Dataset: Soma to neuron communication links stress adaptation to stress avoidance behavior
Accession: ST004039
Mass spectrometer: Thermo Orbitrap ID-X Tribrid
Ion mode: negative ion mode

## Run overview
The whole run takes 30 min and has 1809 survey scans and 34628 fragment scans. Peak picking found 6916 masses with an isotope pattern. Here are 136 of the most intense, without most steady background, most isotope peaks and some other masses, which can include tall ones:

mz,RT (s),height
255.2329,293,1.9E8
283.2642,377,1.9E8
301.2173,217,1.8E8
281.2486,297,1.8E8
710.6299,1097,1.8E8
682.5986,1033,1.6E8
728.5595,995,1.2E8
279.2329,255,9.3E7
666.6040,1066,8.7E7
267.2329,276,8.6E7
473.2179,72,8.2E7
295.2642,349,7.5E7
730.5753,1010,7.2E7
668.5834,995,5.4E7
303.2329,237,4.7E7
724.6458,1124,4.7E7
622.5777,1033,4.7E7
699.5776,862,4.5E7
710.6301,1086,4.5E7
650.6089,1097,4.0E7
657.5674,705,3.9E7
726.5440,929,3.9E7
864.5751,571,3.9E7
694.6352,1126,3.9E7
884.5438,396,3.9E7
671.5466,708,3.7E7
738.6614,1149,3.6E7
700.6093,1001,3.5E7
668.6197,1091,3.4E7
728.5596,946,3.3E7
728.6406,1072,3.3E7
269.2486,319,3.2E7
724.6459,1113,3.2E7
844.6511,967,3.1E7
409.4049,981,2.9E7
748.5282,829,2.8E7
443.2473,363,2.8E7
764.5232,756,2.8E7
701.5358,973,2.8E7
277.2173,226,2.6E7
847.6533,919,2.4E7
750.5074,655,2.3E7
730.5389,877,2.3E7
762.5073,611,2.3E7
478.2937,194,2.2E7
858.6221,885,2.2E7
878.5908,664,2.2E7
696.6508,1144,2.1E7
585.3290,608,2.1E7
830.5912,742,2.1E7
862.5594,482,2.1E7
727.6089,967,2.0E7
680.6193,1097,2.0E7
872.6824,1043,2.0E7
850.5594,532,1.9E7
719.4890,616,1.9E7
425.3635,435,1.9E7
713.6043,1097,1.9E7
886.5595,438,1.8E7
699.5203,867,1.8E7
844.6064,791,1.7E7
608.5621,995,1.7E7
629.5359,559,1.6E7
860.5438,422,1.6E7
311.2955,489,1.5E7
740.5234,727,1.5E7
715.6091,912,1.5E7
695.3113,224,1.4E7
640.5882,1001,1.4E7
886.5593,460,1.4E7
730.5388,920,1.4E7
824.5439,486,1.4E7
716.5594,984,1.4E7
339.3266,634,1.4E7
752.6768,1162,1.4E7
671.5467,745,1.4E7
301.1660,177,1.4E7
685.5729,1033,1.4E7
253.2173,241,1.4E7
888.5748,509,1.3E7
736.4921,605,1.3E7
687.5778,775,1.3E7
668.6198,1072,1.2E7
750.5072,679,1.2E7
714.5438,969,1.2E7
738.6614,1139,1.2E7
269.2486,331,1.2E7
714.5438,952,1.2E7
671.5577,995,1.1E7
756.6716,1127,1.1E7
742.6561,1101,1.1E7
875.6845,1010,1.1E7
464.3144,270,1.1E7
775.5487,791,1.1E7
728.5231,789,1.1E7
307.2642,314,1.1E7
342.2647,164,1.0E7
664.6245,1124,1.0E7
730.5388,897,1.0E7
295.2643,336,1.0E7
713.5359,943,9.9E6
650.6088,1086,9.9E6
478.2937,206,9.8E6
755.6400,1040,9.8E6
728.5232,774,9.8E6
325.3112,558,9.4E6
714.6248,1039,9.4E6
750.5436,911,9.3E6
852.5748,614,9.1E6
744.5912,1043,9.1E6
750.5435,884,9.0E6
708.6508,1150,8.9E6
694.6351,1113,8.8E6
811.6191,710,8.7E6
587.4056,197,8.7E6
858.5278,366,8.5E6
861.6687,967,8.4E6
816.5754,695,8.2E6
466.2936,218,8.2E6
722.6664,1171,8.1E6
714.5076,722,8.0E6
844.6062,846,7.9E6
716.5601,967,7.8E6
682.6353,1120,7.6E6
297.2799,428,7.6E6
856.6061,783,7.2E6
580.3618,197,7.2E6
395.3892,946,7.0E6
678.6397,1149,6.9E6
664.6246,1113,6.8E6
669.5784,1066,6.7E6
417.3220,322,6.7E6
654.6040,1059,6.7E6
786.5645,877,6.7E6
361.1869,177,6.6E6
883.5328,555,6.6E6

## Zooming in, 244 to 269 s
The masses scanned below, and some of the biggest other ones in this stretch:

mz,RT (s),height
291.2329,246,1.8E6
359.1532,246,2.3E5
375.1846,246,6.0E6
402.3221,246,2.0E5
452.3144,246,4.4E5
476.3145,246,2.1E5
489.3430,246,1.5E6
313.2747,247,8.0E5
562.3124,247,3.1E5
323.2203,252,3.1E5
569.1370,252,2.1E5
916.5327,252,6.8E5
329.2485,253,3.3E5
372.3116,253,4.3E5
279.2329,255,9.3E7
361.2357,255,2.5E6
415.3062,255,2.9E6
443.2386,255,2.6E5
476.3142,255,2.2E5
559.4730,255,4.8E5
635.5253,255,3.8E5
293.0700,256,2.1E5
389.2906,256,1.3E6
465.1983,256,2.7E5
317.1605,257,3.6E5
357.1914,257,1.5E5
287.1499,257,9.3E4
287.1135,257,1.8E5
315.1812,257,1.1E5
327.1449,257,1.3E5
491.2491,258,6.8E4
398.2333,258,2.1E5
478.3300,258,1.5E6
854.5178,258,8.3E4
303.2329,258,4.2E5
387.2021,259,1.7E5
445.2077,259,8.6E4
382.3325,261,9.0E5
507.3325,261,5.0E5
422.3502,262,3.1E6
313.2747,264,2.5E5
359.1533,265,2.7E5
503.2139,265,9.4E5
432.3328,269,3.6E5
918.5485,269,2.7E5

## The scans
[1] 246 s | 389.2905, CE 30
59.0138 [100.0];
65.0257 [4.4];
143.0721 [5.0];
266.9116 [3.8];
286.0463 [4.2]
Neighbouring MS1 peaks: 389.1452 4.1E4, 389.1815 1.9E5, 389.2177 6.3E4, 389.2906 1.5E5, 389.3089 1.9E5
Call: Ion formula C21H41O6-; adduct and structure open.
Peak assignments: m/z 59.0138 C2H3O2- | m/z 143.0721 C7H11O3-

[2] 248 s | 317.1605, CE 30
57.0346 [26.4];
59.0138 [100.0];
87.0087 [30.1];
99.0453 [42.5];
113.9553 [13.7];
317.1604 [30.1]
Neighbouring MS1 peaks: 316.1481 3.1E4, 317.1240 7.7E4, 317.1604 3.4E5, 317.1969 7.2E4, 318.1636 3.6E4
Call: Ion formula C15H25O7-; adduct and structure open.
Peak assignments: m/z 57.0346 C3H5O- | m/z 59.0138 C2H3O2- | m/z 87.0087 C3H3O3- | m/z 99.0453 C5H7O2- | m/z 317.1604 precursor

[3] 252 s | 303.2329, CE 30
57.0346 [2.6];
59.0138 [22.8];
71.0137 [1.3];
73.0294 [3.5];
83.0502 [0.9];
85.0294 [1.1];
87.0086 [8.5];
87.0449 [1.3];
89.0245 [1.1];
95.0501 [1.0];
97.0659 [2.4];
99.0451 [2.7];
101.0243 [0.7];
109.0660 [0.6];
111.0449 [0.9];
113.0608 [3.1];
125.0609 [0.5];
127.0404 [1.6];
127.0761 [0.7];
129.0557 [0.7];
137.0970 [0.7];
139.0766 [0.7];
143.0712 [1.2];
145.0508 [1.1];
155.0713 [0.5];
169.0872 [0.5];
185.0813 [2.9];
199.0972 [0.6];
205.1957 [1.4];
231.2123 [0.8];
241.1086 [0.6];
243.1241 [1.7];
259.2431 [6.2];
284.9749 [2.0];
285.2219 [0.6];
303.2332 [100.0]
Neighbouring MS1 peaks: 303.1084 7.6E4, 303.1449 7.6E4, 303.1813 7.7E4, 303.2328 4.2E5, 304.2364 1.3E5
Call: A weak lead: FA 20:4, C20H32O2, [M-H]-.
Peak assignments: m/z 57.0346 C3H5O- | m/z 59.0138 C2H3O2- | m/z 71.0137 C3H3O2- | m/z 73.0294 C3H5O2- | m/z 83.0502 C5H7O- | m/z 85.0294 C4H5O2- | m/z 87.0449 C4H7O2- | m/z 95.0501 C6H7O- | m/z 97.0659 C6H9O- | m/z 99.0451 C5H7O2- | m/z 113.0608 C6H9O2- | m/z 205.1957 C15H25- (C5H6O2 lost) | m/z 259.2431 C19H31- (CO2 lost) | m/z 303.2332 precursor

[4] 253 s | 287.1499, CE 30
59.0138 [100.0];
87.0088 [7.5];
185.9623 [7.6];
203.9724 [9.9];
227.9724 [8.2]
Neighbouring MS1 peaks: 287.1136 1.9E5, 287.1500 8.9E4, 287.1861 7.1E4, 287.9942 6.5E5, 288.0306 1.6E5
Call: Ion formula probably C14H23O6-. The spectrum may be mixed.
Peak assignments: m/z 59.0138 C2H3O2- | m/z 87.0088 C3H3O3-

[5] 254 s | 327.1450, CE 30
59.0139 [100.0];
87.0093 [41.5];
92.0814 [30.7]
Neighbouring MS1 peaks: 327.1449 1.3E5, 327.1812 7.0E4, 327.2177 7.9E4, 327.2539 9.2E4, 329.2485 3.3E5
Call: Ion formula probably C16H23O7-. The spectrum may be mixed.
Peak assignments: m/z 59.0139 C2H3O2- | m/z 87.0093 C3H3O3-

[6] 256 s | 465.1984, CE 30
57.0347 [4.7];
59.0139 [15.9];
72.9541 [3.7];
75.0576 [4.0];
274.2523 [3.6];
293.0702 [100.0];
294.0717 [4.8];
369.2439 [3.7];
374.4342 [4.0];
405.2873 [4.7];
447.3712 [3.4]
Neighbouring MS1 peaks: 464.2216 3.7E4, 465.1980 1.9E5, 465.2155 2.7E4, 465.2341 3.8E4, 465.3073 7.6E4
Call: Formula candidates: C24H34ClN2O3S-, score 0.10.

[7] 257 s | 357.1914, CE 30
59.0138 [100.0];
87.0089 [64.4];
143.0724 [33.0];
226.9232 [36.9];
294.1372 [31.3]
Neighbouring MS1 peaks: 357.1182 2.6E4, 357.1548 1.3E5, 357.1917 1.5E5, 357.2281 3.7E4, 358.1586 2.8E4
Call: Ion formula probably C18H29O7-. The spectrum may be mixed.
Peak assignments: m/z 59.0138 C2H3O2- | m/z 87.0089 C3H3O3-

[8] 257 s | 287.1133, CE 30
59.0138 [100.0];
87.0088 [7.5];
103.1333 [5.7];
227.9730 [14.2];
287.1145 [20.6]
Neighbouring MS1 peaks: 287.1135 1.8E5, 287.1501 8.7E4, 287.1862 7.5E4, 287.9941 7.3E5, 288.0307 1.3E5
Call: Ion formula probably C13H19O7-.
Peak assignments: m/z 59.0138 C2H3O2- | m/z 87.0088 C3H3O3- | m/z 287.1145 precursor

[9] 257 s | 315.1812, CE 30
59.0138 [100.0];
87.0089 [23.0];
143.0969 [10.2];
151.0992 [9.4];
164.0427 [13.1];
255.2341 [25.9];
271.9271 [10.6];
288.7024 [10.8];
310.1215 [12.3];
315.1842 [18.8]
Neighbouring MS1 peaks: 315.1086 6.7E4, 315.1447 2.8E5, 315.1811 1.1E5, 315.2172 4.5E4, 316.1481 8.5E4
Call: Ion formula C16H27O6-; adduct and structure open. A better scan would help confirm this. The spectrum may be mixed.
Peak assignments: m/z 59.0138 C2H3O2- | m/z 87.0089 C3H3O3- | m/z 315.1842 precursor

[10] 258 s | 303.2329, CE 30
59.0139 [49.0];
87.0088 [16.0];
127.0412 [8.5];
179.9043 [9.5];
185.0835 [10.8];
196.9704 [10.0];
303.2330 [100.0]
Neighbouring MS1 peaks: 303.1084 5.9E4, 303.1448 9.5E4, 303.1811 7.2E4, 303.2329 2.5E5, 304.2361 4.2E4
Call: Ion formula probably C20H31O2-.

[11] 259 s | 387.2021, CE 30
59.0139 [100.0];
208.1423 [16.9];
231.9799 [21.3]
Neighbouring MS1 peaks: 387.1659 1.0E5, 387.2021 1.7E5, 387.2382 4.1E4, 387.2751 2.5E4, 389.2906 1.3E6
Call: Ion formula probably C19H31O8-. The spectrum may be mixed.
Peak assignments: m/z 59.0139 C2H3O2-

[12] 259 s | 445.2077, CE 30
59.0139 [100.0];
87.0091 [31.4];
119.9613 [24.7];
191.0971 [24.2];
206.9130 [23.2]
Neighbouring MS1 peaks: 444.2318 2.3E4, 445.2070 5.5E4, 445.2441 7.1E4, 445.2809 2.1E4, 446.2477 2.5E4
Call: Ion formula probably C21H33O10-. This ion alone may not settle the call. The spectrum may be mixed.
Peak assignments: m/z 59.0139 C2H3O2- | m/z 87.0091 C3H3O3-

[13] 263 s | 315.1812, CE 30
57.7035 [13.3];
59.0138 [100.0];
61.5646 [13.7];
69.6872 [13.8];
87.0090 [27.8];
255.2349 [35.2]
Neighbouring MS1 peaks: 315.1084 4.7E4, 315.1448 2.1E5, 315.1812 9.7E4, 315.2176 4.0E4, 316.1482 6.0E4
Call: Ion formula probably C16H27O6-. The spectrum may be mixed.
Peak assignments: m/z 59.0138 C2H3O2- | m/z 87.0090 C3H3O3-

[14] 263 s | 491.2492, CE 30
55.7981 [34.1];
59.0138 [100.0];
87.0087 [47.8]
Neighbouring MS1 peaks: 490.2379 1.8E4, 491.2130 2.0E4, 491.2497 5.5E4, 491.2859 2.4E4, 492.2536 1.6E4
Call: Ion formula C23H39O11-; adduct and structure open. This ion alone may not settle the call. The spectrum may be mixed.
Peak assignments: m/z 59.0138 C2H3O2- | m/z 87.0087 C3H3O3-

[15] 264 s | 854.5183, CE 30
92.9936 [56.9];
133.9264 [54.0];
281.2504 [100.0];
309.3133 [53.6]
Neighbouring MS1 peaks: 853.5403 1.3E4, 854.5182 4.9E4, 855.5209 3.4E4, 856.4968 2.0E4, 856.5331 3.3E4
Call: Ion formula probably C45H77NO12P-. A better scan would help confirm this.

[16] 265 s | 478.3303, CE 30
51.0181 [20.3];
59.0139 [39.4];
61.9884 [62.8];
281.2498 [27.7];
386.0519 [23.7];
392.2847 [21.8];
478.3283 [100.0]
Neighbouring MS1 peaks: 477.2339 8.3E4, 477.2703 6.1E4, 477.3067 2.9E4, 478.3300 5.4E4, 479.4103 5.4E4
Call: Ion formula C24H49NO6P-; adduct and structure open. A better scan would help confirm this.
Peak assignments: m/z 59.0139 C2H3O2- | m/z 478.3283 precursor

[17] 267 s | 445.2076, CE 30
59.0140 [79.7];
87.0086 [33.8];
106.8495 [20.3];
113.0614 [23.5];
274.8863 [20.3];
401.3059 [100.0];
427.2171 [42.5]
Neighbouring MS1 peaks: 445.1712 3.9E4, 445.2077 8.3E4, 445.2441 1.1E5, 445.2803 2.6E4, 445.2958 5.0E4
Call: Ion formula C21H33O10-; adduct and structure open. A better scan would help confirm this. Some main peaks are unassigned, so the spectrum may be mixed. The spectrum may be mixed.

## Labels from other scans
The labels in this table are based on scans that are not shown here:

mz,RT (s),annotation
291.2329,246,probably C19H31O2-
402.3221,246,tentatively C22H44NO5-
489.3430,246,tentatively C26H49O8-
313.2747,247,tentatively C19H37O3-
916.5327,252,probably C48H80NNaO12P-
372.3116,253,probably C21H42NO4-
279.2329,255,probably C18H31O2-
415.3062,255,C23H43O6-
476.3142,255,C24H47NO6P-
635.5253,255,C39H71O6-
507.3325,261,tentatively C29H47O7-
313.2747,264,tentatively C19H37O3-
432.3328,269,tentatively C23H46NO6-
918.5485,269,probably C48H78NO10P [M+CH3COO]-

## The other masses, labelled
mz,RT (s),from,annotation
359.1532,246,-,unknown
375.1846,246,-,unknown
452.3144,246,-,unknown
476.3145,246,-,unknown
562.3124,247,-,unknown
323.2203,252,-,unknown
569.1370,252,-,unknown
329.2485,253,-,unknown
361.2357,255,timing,probably [M-H+CH3COONa]- of the molecule that gives 279.2329 (C18H32O2)
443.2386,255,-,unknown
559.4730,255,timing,probably [2M-H]- of the molecule that gives 279.2329 (C18H32O2)
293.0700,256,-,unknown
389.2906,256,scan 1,C21H41O6-
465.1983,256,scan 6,unknown
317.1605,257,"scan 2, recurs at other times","C15H25O7- (perhaps background, or a peak's tail)"
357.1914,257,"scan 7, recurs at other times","tentatively C18H29O7- (the spectrum may be mixed) (perhaps background, or a peak's tail)"
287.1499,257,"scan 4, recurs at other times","tentatively C14H23O6- (the spectrum may be mixed) (perhaps background, or a peak's tail)"
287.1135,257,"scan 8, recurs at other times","tentatively C13H19O7- (perhaps background, or a peak's tail)"
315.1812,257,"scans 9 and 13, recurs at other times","probably C16H27O6- (the spectrum may be mixed) (perhaps background, or a peak's tail)"
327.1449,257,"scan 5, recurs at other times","tentatively C16H23O7- (the spectrum may be mixed) (perhaps background, or a peak's tail)"
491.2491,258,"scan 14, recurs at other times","probably C23H39O11- (the spectrum may be mixed) (perhaps background, or a peak's tail)"
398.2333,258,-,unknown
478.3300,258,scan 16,probably C24H49NO6P-
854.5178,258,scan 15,tentatively C45H77NO12P-
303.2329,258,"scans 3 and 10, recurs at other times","tentatively FA 20:4, C20H32O2 [M-H]- (perhaps background, or a peak's tail)"
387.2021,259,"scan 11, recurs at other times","tentatively C19H31O8- (the spectrum may be mixed) (perhaps background, or a peak's tail)"
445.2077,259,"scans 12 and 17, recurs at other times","tentatively C21H33O10- (the spectrum may be mixed) (perhaps background, or a peak's tail)"
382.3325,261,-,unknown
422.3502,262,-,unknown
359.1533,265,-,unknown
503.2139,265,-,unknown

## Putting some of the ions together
- At 255 s, 3 masses probably come from one molecule, C18H32O2: 279.2329 [M-H]-, 361.2357 [M-H+CH3COONa]- and 559.4730 [2M-H]-.